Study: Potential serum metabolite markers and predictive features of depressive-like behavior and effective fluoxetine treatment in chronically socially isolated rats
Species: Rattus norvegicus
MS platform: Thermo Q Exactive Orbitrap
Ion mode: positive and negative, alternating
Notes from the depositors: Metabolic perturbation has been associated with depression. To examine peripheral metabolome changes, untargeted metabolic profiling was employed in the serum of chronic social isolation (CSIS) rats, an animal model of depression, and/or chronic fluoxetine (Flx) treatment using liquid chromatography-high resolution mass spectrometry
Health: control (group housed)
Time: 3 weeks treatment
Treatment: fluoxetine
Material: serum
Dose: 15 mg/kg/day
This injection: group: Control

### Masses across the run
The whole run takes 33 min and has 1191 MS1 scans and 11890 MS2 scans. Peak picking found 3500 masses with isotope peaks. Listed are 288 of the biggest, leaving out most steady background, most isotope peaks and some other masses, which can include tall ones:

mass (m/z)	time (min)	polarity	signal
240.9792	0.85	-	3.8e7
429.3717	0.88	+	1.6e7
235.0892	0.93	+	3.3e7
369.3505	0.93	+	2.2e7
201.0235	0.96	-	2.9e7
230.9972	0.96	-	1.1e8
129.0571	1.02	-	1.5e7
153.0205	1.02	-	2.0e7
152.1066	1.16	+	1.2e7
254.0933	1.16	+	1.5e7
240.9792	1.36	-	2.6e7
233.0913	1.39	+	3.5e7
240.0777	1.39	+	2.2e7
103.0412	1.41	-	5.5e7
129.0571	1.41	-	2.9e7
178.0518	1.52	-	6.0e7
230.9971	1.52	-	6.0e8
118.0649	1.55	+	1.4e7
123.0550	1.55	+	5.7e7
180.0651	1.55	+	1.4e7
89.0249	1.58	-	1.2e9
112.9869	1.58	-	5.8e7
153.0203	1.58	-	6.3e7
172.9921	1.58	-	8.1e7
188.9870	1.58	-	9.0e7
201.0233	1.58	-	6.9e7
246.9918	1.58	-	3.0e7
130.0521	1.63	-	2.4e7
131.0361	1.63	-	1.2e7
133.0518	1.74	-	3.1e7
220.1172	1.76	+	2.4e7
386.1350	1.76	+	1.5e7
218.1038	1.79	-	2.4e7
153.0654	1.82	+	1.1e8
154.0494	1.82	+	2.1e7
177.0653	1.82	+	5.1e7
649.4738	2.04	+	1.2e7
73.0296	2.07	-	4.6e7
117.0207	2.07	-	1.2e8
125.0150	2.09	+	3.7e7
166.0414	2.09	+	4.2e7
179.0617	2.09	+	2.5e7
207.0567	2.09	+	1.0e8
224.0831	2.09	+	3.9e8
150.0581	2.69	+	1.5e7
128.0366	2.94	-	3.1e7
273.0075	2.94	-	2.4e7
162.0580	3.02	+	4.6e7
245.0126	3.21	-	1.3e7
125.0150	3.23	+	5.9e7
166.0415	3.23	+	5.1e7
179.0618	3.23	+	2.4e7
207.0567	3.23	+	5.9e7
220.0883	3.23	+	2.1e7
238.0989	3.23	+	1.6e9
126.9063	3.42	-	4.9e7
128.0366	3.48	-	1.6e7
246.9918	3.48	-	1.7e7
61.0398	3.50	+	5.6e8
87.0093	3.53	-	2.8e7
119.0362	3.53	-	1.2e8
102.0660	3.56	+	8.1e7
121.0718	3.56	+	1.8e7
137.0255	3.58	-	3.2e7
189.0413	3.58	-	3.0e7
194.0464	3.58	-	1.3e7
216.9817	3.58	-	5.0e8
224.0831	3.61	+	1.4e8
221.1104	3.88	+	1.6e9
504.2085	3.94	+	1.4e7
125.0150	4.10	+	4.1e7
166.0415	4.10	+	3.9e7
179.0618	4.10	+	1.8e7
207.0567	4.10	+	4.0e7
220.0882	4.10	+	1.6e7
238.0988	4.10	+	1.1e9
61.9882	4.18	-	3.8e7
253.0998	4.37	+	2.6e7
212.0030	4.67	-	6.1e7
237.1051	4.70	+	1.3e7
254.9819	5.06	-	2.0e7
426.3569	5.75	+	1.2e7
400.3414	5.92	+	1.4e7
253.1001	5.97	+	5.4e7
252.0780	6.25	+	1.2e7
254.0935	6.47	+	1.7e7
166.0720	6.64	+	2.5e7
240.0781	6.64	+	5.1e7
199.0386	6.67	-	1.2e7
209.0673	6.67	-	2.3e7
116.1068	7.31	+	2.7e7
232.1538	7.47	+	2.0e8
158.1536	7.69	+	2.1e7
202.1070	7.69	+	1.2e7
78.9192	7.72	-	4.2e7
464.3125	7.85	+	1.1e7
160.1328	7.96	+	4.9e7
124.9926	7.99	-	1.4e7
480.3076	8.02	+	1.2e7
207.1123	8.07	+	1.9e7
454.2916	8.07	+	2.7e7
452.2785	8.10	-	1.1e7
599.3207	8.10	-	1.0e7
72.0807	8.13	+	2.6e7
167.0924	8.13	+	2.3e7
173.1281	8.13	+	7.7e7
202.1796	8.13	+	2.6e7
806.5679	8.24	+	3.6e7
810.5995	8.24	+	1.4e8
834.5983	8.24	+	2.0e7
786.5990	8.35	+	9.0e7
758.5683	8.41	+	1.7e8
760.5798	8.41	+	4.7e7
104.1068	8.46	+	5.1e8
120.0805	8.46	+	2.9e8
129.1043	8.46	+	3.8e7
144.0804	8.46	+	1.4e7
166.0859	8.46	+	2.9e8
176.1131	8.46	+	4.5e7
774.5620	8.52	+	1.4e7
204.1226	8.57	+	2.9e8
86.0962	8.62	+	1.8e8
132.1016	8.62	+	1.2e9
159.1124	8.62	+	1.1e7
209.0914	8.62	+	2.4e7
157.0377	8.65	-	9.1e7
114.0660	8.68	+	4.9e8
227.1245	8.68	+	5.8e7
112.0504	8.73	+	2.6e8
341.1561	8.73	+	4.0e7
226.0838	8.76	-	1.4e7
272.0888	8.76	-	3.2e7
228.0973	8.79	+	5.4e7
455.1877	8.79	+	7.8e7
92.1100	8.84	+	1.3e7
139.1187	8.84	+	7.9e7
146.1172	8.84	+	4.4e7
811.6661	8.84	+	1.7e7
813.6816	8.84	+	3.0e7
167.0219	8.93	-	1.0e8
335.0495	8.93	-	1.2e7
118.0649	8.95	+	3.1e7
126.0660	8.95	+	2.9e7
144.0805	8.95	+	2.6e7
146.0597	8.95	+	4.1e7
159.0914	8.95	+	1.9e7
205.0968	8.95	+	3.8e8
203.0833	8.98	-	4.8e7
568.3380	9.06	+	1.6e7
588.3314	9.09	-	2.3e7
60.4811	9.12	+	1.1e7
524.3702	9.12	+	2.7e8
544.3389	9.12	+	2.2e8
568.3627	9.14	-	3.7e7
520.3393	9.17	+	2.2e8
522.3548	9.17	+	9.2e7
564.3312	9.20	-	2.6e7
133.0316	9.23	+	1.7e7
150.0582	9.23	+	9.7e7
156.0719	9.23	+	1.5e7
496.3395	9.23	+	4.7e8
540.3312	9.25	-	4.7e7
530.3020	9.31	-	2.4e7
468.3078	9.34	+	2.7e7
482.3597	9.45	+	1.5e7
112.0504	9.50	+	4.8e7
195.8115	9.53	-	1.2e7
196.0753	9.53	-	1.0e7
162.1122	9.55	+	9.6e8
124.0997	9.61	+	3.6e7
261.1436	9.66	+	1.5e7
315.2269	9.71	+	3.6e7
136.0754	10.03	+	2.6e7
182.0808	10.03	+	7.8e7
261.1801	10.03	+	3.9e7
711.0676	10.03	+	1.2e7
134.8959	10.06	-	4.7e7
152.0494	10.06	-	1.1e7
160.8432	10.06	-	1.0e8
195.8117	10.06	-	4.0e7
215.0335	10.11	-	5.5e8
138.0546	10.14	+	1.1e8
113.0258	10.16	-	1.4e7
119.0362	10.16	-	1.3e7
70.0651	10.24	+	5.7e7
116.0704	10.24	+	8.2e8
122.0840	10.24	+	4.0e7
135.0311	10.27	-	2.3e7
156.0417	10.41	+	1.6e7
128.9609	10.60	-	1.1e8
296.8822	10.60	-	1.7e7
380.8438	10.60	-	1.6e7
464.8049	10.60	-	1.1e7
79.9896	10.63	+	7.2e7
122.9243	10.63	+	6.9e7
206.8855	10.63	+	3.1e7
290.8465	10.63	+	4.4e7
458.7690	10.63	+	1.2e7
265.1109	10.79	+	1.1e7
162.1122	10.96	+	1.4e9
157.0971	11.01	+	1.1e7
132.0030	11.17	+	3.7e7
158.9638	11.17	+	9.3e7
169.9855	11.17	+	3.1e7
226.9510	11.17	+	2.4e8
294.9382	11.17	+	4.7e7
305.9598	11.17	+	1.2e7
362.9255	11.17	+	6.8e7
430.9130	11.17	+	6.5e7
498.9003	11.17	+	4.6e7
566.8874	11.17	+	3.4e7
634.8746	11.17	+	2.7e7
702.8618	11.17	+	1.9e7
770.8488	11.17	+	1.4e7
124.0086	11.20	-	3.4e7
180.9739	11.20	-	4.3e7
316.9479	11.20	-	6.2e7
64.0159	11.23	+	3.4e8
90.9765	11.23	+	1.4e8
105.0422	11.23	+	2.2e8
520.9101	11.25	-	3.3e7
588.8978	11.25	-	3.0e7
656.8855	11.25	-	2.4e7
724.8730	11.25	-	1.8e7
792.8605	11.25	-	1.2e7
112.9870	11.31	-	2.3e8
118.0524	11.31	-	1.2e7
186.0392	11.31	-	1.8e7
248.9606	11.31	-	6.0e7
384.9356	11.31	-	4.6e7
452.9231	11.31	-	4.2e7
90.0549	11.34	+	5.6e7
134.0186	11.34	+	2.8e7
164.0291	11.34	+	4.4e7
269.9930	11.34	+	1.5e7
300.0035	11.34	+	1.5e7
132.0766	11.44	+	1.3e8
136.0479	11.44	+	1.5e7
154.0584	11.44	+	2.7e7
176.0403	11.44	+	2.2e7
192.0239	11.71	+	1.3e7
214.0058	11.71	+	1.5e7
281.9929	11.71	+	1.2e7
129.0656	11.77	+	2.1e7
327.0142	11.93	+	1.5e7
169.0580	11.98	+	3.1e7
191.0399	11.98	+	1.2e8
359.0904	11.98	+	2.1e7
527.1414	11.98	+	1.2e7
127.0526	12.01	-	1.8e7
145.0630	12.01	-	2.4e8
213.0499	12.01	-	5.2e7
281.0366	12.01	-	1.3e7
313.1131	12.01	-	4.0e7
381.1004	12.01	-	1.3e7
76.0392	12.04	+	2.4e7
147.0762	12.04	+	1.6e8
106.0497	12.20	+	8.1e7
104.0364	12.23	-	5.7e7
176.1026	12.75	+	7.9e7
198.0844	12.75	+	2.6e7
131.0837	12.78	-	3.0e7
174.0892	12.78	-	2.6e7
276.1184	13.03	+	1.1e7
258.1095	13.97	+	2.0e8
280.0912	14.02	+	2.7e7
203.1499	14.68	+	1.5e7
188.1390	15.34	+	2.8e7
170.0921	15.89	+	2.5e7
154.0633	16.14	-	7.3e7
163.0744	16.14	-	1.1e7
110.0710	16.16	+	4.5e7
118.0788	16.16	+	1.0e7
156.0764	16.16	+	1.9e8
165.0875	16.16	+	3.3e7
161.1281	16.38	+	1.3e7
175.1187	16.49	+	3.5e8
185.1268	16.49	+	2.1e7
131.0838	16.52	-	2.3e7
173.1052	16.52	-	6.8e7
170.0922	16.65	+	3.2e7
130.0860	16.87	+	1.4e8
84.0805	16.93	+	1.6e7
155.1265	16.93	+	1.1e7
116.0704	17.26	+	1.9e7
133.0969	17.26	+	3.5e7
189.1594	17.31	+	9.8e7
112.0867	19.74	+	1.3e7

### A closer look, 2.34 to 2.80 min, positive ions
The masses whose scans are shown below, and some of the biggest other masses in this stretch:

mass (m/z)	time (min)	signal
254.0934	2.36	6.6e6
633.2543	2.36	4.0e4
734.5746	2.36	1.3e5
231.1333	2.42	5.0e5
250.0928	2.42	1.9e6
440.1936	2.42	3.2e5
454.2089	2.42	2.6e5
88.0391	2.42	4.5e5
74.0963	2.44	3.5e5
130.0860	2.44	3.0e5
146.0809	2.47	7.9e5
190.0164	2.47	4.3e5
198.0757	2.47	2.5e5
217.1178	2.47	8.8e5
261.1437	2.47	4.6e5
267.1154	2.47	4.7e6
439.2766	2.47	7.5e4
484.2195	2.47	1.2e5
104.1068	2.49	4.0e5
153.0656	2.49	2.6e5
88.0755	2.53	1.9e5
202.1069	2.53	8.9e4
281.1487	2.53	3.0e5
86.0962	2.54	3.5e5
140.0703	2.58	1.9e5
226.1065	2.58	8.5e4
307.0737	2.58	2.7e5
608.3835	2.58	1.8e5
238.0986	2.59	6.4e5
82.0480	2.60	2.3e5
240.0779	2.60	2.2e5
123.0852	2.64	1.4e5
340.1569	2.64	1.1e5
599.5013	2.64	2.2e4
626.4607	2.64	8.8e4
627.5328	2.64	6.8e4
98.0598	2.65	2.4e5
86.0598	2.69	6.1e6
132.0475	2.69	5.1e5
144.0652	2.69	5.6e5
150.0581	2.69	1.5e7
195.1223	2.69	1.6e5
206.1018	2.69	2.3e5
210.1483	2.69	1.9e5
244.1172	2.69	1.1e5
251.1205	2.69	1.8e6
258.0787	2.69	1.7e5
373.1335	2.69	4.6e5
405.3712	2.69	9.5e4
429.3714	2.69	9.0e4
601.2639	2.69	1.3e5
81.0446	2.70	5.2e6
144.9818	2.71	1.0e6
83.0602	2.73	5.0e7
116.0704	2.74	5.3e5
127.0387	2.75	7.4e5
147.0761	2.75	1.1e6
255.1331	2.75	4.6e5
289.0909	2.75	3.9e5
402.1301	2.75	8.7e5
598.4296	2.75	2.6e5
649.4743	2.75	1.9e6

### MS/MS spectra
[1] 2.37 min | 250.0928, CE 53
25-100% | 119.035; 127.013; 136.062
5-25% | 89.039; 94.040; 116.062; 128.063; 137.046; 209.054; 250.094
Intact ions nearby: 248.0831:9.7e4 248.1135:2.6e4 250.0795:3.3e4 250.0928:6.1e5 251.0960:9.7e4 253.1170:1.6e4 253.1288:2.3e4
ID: Likely formula C10H11N5O3 ([M+H]+, ion C10H12N5O3+). Confidence 0.94. Class: Imidazopyrimidines.
Chance of each structure for C10H11N5O3 [M+H]+: Nc1ncnc2c1ncn2C1C=C(O)C(CO)O1 (in silico): 13% | Nc1ncnc2c1ncn2C1OC(CO)C=C1O: 11% | Nc1ncnc2c1ncn2C1OC(CO)C2OC21: 7% | something else: 69%
Peak assignments: 89.039 = C7H5+ | 94.040 = C4H4N3+ | 119.035 = C5H3N4+ | 136.062 = C5H6N5+ | 137.046 = C5H5N4O+ | 209.054 = C7H7N5O3+• | 250.094 = C10H12N5O3+ (precursor)

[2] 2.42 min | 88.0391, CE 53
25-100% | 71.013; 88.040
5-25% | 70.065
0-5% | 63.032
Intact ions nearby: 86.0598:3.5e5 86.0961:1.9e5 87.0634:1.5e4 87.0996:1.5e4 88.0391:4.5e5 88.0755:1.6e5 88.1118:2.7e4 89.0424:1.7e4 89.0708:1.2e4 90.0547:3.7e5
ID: Ion formula C3H6NO2+; adduct and structure open. Confidence 1.00.
Peak assignments: 71.013 = C3H3O2+ | 88.040 = C3H6NO2+ (precursor)

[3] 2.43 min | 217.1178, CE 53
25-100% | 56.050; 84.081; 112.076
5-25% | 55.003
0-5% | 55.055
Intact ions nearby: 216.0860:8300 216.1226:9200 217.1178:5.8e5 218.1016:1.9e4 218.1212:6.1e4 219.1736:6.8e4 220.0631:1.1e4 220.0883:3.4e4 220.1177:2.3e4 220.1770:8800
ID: Likely formula C9H16N2O4 ([M+H]+, ion C9H17N2O4+). Confidence 0.98. Class: Carboxylic acids and derivatives.
Chance of each structure for C9H16N2O4 [M+H]+: 2-acetamido-6-formamidohexanoic acid, CC(=O)NC(CCCCNC=O)C(=O)O (in silico): 15% | 2,5-Bis(acetylamino)pentanoic acid, CC(=O)NCCCC(NC(C)=O)C(=O)O: 3% | 6-acetamido-2-formamidohexanoic acid, CC(=O)NCCCCC(NC=O)C(=O)O: 3% | something else: 79%
Peak assignments: 55.055 = C4H7+ | 56.050 = C3H6N+ | 84.081 = C5H10N+ | 112.076 = C6H10NO+

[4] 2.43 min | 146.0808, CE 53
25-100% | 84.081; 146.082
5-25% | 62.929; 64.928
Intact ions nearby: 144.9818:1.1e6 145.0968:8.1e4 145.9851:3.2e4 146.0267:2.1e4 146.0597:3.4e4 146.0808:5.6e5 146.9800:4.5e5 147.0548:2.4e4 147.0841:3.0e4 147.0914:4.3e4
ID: Likely formula C6H11NO3 ([M+H]+, ion C6H12NO3+). Confidence 0.82.
Peak assignments: 84.081 = C5H10N+ | 146.082 = C6H12NO3+ (precursor)

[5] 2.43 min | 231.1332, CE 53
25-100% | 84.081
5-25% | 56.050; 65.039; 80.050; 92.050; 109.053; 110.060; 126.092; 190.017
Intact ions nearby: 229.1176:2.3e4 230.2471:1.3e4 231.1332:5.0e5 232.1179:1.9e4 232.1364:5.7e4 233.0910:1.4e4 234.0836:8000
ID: [M+H]+ of C10H18N2O4, probably N,N'-Diacetyl-lysine, CC(=O)NCCCCC(NC(C)=O)C(=O)O. Confidence 0.75. Class: Carboxylic acids and derivatives.
Chance of each structure for C10H18N2O4 [M+H]+: N,N'-Diacetyl-lysine, CC(=O)NCCCCC(NC(C)=O)C(=O)O: 75% | something else: 25%
Peak assignments: 56.050 = C3H6N+ | 65.039 = C5H5+ | 80.050 = C5H6N+ | 84.081 = C5H10N+ | 92.050 = C6H6N+ | 110.060 = C6H8NO+ | 126.092 = C7H12NO+

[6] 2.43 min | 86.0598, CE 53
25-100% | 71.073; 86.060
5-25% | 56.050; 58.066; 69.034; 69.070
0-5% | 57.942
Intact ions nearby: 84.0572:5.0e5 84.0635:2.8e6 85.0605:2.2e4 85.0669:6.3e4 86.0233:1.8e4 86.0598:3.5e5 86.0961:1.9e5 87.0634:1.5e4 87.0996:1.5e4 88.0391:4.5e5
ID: Likely formula C4H7NO ([M+H]+, ion C4H8NO+).

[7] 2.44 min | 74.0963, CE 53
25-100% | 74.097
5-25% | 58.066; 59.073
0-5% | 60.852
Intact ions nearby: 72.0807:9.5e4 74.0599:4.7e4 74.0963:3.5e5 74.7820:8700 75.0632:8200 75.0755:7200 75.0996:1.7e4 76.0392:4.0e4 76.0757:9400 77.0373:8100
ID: Ion formula C4H12N+; adduct and structure open. Confidence 1.00.
Peak assignments: 58.066 = C3H8N+ | 74.097 = C4H12N+ (precursor)

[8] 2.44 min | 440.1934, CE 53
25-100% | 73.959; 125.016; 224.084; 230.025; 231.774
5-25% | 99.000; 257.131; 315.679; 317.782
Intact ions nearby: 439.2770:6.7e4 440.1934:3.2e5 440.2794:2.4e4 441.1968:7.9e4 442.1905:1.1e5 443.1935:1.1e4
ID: Formula candidates: C16H37NNaO7P2+ 0.67; C21H31ClN3O5+ 0.19; C20H31N3O6P+ 0.13. Top candidate: [M+Na]+ of C16H37NO7P2.

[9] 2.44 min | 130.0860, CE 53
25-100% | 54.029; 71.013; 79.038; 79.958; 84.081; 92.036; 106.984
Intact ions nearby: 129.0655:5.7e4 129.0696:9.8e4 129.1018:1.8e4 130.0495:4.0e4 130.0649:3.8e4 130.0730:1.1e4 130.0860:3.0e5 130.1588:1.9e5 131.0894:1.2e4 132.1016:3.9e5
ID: Likely formula C6H11NO2 ([M+H]+, ion C6H12NO2+). The spectrum may be mixed.

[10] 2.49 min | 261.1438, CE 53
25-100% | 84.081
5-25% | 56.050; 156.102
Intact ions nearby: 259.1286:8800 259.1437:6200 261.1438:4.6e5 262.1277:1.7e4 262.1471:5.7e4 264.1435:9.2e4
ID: Ion formula C11H21N2O5+; adduct and structure open. Confidence 0.99.
Chance of each structure for C11H20N2O5 [M+H]+: CC(=O)NC(CCCCNC(C)C(=O)O)C(=O)O: 12% | something else: 88%
Peak assignments: 56.050 = C3H6N+ | 84.081 = C5H10N+ | 156.102 = C8H14NO2+

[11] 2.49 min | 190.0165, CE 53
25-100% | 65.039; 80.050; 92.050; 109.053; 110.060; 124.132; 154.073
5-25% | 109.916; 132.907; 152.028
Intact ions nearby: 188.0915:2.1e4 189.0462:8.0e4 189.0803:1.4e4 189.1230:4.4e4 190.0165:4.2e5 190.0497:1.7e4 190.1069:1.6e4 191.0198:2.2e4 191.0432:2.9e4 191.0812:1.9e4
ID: Likely formula C6H7NO4S ([M+H]+, ion C6H8NO4S+). Confidence 0.96. Class: Organic sulfuric acids and derivatives.
Chance of each structure for C6H7NO4S [M+H]+: 2-Aminophenyl sulfate, Nc1ccccc1OS(=O)(=O)O: 16% | 4-aminophenyl hydrogen sulfate, Nc1ccc(OS(=O)(=O)O)cc1: 5% | something else: 79%
Peak assignments: 65.039 = C5H5+ | 80.050 = C5H6N+ | 92.050 = C6H6N+ | 109.053 = C6H7NO+• | 110.060 = C6H8NO+

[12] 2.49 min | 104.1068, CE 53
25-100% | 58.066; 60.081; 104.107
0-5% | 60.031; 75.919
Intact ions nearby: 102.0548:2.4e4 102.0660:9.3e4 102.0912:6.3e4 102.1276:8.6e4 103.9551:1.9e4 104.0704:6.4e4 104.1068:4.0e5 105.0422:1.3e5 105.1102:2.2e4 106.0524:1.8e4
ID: Ion formula C5H14NO+; adduct and structure open. Confidence 1.00. Class: Organonitrogen compounds.
Peak assignments: 58.066 = C3H8N+ | 60.081 = C3H10N+ | 104.107 = C5H14NO+ (precursor)

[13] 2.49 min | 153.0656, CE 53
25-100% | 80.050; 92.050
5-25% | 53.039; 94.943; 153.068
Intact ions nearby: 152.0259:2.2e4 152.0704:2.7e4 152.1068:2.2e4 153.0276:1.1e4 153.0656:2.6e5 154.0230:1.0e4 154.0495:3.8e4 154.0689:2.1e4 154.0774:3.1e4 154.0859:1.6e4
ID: [M+H]+ of C7H8N2O2; best candidate, uncertain: N1-Methyl-4-pyridone-3-carboxamide, Cn1ccc(=O)c(C(N)=O)c1. Confidence 0.64.
Chance of each structure for C7H8N2O2 [M+H]+: N1-Methyl-4-pyridone-3-carboxamide, Cn1ccc(=O)c(C(N)=O)c1: 64% | 3,4-Diaminobenzoic acid, Nc1ccc(C(=O)O)cc1N: 7% | 4-Hydrazinobenzoic acid, NNc1ccc(C(=O)O)cc1: 5% | something else: 24%
Peak assignments: 53.039 = C4H5+ | 80.050 = C5H6N+ | 92.050 = C6H6N+ | 153.068 = C7H9N2O2+ (precursor)

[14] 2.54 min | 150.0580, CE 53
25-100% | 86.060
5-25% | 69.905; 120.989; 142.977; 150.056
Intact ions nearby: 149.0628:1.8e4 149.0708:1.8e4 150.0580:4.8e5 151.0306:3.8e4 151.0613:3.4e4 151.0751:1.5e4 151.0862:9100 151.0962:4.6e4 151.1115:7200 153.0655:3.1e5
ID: Ion formula C5H12NO2S+; adduct and structure open. Confidence 0.99.
Peak assignments: 86.060 = C4H8NO+

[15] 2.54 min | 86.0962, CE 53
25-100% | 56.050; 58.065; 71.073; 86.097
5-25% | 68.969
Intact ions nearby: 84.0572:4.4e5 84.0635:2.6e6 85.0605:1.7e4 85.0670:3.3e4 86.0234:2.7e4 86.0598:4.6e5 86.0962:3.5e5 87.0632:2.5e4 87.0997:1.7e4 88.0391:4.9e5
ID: Ion formula C5H12N+; adduct and structure open. Confidence 1.00. Class: Organonitrogen compounds.
Peak assignments: 56.050 = C3H6N+ | 58.065 = C3H8N+ | 86.097 = C5H12N+ (precursor)

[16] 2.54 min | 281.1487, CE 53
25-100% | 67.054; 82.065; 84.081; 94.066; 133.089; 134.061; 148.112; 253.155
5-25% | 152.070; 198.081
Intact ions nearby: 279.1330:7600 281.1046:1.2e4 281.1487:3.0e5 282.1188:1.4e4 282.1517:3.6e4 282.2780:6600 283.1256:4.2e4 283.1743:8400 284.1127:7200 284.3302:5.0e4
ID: Formula candidates: C14H21N2O4+ 0.87. Top candidate: [M+H]+ of C14H20N2O4. If C14H21N2O4+: fragments: 253.155 C13H21N2O3+, 152.070 C8H10NO2+, 148.112 C10H14N+, 134.061 C8H8NO+, 94.066 C6H8N+, 84.081 C5H10N+, 82.065 C5H8N+, 67.054 C5H7+. Precursor loses CO to 253.155.

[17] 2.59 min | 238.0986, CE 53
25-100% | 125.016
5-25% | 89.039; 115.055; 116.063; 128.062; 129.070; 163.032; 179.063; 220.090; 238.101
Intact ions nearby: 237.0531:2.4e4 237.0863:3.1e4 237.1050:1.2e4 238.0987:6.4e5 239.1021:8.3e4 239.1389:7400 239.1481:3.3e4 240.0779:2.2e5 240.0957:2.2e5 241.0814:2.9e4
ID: C13H16ClNO, [M+H]+: Ketamine or an isomer (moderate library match). CNC1(c2ccccc2Cl)CCCCC1=O.
Peak assignments: 89.039 = C7H5+ | 115.055 = C9H7+ | 125.016 = C7H6Cl+ | 128.062 = C10H8+• | 129.070 = C10H9+ | 163.032 = C10H8Cl+ | 238.101 = C13H17ClNO+ (precursor)

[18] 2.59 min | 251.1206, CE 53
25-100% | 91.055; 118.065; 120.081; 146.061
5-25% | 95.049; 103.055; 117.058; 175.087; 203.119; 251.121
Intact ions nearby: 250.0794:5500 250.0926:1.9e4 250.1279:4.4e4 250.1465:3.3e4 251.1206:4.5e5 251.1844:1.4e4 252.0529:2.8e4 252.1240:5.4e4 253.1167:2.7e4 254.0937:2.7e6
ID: Ion formula C13H19N2OS+; adduct and structure open. Confidence 0.97.
Peak assignments: 91.055 = C7H7+ | 95.049 = C6H7O+ | 103.055 = C8H7+ | 118.065 = C8H8N+ | 120.081 = C8H10N+ | 146.061 = C9H8NO+ | 175.087 = C10H11N2O+ | 203.119 = C12H15N2O+ | 251.121 = C13H19N2OS+ (precursor)

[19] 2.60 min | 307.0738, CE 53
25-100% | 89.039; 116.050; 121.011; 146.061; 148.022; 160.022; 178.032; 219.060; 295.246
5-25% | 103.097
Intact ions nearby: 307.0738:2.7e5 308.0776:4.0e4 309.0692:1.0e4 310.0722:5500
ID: Best ion formula, uncertain: C14H15N2O4S+. A better scan would help confirm this. Confidence 0.69.
Peak assignments: 89.039 = C7H5+ | 116.050 = C8H6N+ | 121.011 = C7H5S+ | 146.061 = C9H8NO+ | 148.022 = C8H6NS+ | 160.022 = C9H6NS+ | 178.032 = C9H8NOS+ | 219.060 = C11H11N2OS+

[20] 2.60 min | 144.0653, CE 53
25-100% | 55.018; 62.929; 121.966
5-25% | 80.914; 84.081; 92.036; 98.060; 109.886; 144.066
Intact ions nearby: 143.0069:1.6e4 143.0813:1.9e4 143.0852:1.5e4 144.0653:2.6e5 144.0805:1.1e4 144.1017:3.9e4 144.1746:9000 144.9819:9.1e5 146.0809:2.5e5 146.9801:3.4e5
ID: Best ion formula, uncertain: C6H10NO3+. Some main peaks are unassigned, so the spectrum may be mixed.

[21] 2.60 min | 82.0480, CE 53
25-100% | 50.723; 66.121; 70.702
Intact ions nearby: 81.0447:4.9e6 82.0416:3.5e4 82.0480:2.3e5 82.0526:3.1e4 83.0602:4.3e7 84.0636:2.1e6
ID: Ion formula C4H5N2+; adduct and structure open. The selected precursor is its M+1 isotope peak.

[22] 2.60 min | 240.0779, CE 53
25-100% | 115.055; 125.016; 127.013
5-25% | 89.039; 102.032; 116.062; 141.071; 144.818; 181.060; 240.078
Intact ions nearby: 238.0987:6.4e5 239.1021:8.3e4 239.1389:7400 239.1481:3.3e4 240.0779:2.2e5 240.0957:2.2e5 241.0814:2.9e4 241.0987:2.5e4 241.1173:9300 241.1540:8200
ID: Best ion formula, uncertain: C12H15ClNO2+. Confidence 0.75. The spectrum may be mixed.
Peak assignments: 89.039 = C7H5+ | 115.055 = C9H7+ | 116.062 = C9H8+• | 125.016 = C7H6Cl+ | 141.071 = C11H9+ | 240.078 = C12H15ClNO2+ (precursor)

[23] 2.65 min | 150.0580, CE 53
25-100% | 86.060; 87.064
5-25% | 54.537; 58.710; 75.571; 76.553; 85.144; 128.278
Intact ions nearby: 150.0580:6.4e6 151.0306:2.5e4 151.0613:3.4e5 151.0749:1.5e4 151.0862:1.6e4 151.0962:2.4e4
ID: Likely formula C5H11NO2S ([M+H]+, ion C5H12NO2S+). Some main peaks are unassigned, so the spectrum may be mixed.

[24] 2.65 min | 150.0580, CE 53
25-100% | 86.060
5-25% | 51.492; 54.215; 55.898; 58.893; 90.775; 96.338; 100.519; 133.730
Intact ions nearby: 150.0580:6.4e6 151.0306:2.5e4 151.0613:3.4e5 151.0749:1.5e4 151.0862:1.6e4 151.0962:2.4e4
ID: Likely formula C5H11NO2S ([M+H]+, ion C5H12NO2S+). Some main peaks are unassigned, so the spectrum may be mixed.

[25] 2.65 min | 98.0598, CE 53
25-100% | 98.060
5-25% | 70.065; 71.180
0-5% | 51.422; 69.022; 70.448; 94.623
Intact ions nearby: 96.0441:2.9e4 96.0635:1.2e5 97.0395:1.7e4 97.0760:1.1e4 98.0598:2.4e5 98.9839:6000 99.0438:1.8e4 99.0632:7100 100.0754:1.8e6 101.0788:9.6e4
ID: Ion formula C5H8NO+; adduct and structure open. A better scan would help confirm this.

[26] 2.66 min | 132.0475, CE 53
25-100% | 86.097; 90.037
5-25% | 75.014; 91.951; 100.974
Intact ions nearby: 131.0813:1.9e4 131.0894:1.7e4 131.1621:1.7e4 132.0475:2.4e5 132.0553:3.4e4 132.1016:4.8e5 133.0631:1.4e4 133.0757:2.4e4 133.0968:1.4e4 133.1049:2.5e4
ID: Ion formula C5H10NOS+; adduct and structure open. Confidence 1.00.
Chance of each structure for C5H9NOS [M+H]+: N-(2-methylsulfanylethenyl)acetamide, CSC=CNC(C)=O: 35% | something else: 65%
Peak assignments: 90.037 = C3H8NS+

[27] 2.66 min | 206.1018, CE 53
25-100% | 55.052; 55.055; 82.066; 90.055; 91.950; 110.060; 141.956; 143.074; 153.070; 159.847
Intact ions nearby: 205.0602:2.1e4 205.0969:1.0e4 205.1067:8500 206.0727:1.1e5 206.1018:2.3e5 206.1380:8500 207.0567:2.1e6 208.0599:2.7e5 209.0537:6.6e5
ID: Best ion formula, uncertain: C8H16NO5+. Some main peaks are unassigned, so the spectrum may be mixed.

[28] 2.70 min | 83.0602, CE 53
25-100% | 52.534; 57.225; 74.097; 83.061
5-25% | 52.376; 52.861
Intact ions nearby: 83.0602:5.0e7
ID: Ion formula C4H7N2+; adduct and structure open. A better scan would help confirm this. Some main peaks are unassigned, so the spectrum may be mixed.

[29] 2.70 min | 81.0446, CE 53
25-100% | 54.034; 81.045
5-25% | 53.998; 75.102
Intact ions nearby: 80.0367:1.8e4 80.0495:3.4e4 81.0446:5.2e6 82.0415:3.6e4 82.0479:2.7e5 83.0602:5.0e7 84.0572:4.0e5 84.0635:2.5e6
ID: Likely formula C4H4N2 ([M+H]+, ion C4H5N2+). Confidence 0.87.
Chance of each structure for C4H4N2 [M+H]+: Pyrimidine, c1cncnc1: 41% | Pyrazine, c1cnccn1: 27% | Pyridazine, c1ccnnc1: 10% | something else: 22%
Peak assignments: 54.034 = C3H4N+ | 81.045 = C4H5N2+ (precursor)

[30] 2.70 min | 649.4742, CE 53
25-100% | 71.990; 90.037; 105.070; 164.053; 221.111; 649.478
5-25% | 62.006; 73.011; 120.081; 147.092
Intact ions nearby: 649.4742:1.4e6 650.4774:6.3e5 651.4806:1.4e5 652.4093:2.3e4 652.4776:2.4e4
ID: No confident match or formula.

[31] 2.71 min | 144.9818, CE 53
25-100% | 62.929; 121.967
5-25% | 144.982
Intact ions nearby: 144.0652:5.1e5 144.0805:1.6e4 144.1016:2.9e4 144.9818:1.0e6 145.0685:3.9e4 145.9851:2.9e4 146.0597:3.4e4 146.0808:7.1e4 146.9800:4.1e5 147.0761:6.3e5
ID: Likely inorganic or metal-containing ion. Confidence 0.80.

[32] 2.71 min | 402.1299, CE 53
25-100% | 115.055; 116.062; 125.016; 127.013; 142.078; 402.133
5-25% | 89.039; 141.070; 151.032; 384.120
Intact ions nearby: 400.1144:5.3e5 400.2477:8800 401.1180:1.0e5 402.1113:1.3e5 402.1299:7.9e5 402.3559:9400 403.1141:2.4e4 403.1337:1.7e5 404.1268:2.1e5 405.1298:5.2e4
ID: Precursor loses H2O to 384.120.

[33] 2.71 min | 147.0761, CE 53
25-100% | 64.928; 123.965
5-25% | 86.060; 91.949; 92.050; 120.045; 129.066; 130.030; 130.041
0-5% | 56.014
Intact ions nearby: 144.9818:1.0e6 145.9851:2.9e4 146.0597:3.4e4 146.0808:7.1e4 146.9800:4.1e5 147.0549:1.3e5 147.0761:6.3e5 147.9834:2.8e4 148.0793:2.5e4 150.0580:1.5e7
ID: Ion formula C5H11N2O3+; adduct and structure open. Some main peaks are unassigned, so the spectrum may be mixed.

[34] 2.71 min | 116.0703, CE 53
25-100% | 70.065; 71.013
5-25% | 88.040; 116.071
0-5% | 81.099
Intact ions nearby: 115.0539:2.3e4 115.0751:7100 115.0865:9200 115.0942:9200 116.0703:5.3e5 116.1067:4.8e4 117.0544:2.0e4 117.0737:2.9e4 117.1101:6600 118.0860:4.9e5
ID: Likely formula C5H9NO2 ([M+H]+, ion C5H10NO2+). Confidence 0.88. Class: Carboxylic acids and derivatives.
Chance of each structure for C5H9NO2 [M+H]+: Proline, O=C(O)C1CCCN1: 41% | something else: 59%
Peak assignments: 70.065 = C4H8N+ | 71.013 = C3H3O2+ | 88.040 = C3H6NO2+ | 116.071 = C5H10NO2+ (precursor)

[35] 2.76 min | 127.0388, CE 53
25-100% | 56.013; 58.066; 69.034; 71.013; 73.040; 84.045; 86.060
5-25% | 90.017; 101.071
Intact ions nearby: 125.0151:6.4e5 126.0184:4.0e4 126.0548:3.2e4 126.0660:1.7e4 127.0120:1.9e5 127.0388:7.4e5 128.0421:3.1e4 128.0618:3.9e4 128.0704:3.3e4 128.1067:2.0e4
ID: Best ion formula, uncertain: C6H7O3+. A better scan would help confirm this. Some main peaks are unassigned, so the spectrum may be mixed.

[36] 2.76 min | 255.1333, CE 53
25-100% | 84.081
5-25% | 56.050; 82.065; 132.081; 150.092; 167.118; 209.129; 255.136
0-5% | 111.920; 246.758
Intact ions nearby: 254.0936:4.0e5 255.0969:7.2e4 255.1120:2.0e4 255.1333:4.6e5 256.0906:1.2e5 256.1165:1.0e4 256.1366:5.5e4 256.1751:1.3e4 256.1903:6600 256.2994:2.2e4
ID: Likely formula C12H18N2O4 ([M+H]+, ion C12H19N2O4+). Confidence 0.83. Class: Carboxylic acids and derivatives.
Chance of each structure for C12H18N2O4 [M+H]+: 2-acetamido-6-(5-oxo-2H-pyrrol-1-yl)hexanoic acid, CC(=O)NC(CCCCN1CC=CC1=O)C(=O)O: 43% | Pyridosine, Cc1cc(=O)c(O)cn1CCCCC(N)C(=O)O: 7% | CC#CC(=O)NCCCCC(NC(C)=O)C(=O)O (in silico): 4% | something else: 46%
Peak assignments: 56.050 = C3H6N+ | 82.065 = C5H8N+ | 84.081 = C5H10N+ | 132.081 = C9H10N+ | 150.092 = C9H12NO+ | 167.118 = C9H15N2O+ | 209.129 = C11H17N2O2+ | 255.136 = C12H19N2O4+ (precursor)

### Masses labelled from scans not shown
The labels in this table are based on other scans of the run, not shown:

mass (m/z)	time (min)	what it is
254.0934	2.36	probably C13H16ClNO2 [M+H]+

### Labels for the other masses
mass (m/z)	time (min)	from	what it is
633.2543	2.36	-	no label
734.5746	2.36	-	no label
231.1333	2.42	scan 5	likely N,N'-Diacetyl-lysine, C10H18N2O4 [M+H]+
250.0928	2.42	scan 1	probably C10H11N5O3 [M+H]+
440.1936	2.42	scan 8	no label
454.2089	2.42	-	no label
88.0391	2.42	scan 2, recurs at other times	C3H6NO2+ (perhaps background, or a peak's tail)
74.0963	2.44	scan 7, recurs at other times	C4H12N+ (perhaps background, or a peak's tail)
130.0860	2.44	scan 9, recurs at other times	probably C6H11NO2 [M+H]+ (the spectrum may be mixed) (perhaps background, or a peak's tail)
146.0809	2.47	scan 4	probably C6H11NO3 [M+H]+
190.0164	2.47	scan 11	probably C6H7NO4S [M+H]+
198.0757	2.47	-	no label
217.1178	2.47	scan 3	probably C9H16N2O4 [M+H]+
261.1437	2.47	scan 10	C11H21N2O5+
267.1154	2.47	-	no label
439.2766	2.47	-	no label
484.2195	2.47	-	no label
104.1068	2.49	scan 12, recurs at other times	C5H14NO+ (perhaps background, or a peak's tail)
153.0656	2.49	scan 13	tentatively N1-Methyl-4-pyridone-3-carboxamide, C7H8N2O2 [M+H]+
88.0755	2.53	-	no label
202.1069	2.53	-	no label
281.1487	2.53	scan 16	no label
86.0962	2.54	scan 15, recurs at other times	C5H12N+ (perhaps background, or a peak's tail)
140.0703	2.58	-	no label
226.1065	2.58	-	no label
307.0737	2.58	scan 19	tentatively C14H15N2O4S+
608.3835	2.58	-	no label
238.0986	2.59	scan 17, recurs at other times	tentatively Ketamine or an isomer, C13H16ClNO [M+H]+ (perhaps background, or a peak's tail)
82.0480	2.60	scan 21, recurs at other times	perhaps an isotope peak of C4H5N2+ (perhaps background, or a peak's tail)
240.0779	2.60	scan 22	tentatively C12H15ClNO2+ (the spectrum may be mixed)
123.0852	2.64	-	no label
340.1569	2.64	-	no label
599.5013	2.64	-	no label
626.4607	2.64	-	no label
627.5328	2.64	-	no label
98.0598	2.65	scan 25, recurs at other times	probably C5H8NO+ (perhaps background, or a peak's tail)
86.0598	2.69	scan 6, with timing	C4H8NO+, probably an in-source fragment of the molecule that gives 150.0581 (C5H11NO2S)
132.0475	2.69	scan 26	C5H10NOS+
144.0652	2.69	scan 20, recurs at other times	tentatively C6H10NO3+ (the spectrum may be mixed) (perhaps background, or a peak's tail)
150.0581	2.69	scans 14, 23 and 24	probably C5H11NO2S [M+H]+ (the spectrum may be mixed)
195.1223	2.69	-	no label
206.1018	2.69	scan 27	tentatively C8H16NO5+ (the spectrum may be mixed)
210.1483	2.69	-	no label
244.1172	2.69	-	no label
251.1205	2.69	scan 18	C13H19N2OS+
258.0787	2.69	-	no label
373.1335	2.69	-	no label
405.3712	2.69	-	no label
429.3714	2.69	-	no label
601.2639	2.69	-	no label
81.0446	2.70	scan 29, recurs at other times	probably C4H4N2 [M+H]+ (perhaps background, or a peak's tail)
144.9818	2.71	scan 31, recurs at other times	probably an inorganic or metal-containing ion (perhaps background, or a peak's tail)
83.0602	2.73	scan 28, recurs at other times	probably C4H7N2+ (the spectrum may be mixed) (perhaps background, or a peak's tail)
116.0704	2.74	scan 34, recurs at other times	probably C5H9NO2 [M+H]+ (perhaps background, or a peak's tail)
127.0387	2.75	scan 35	tentatively C6H7O3+ (the spectrum may be mixed)
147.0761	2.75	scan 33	probably C5H11N2O3+ (the spectrum may be mixed)
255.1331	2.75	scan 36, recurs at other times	probably C12H18N2O4 [M+H]+ (perhaps background, or a peak's tail)
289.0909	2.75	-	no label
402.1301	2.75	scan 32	no label
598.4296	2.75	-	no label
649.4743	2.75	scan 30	no label

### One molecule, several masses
- At 2.69 min, 2 masses probably come from one molecule, C5H11NO2S: 150.0581 [M+H]+ and 86.0598 fragment.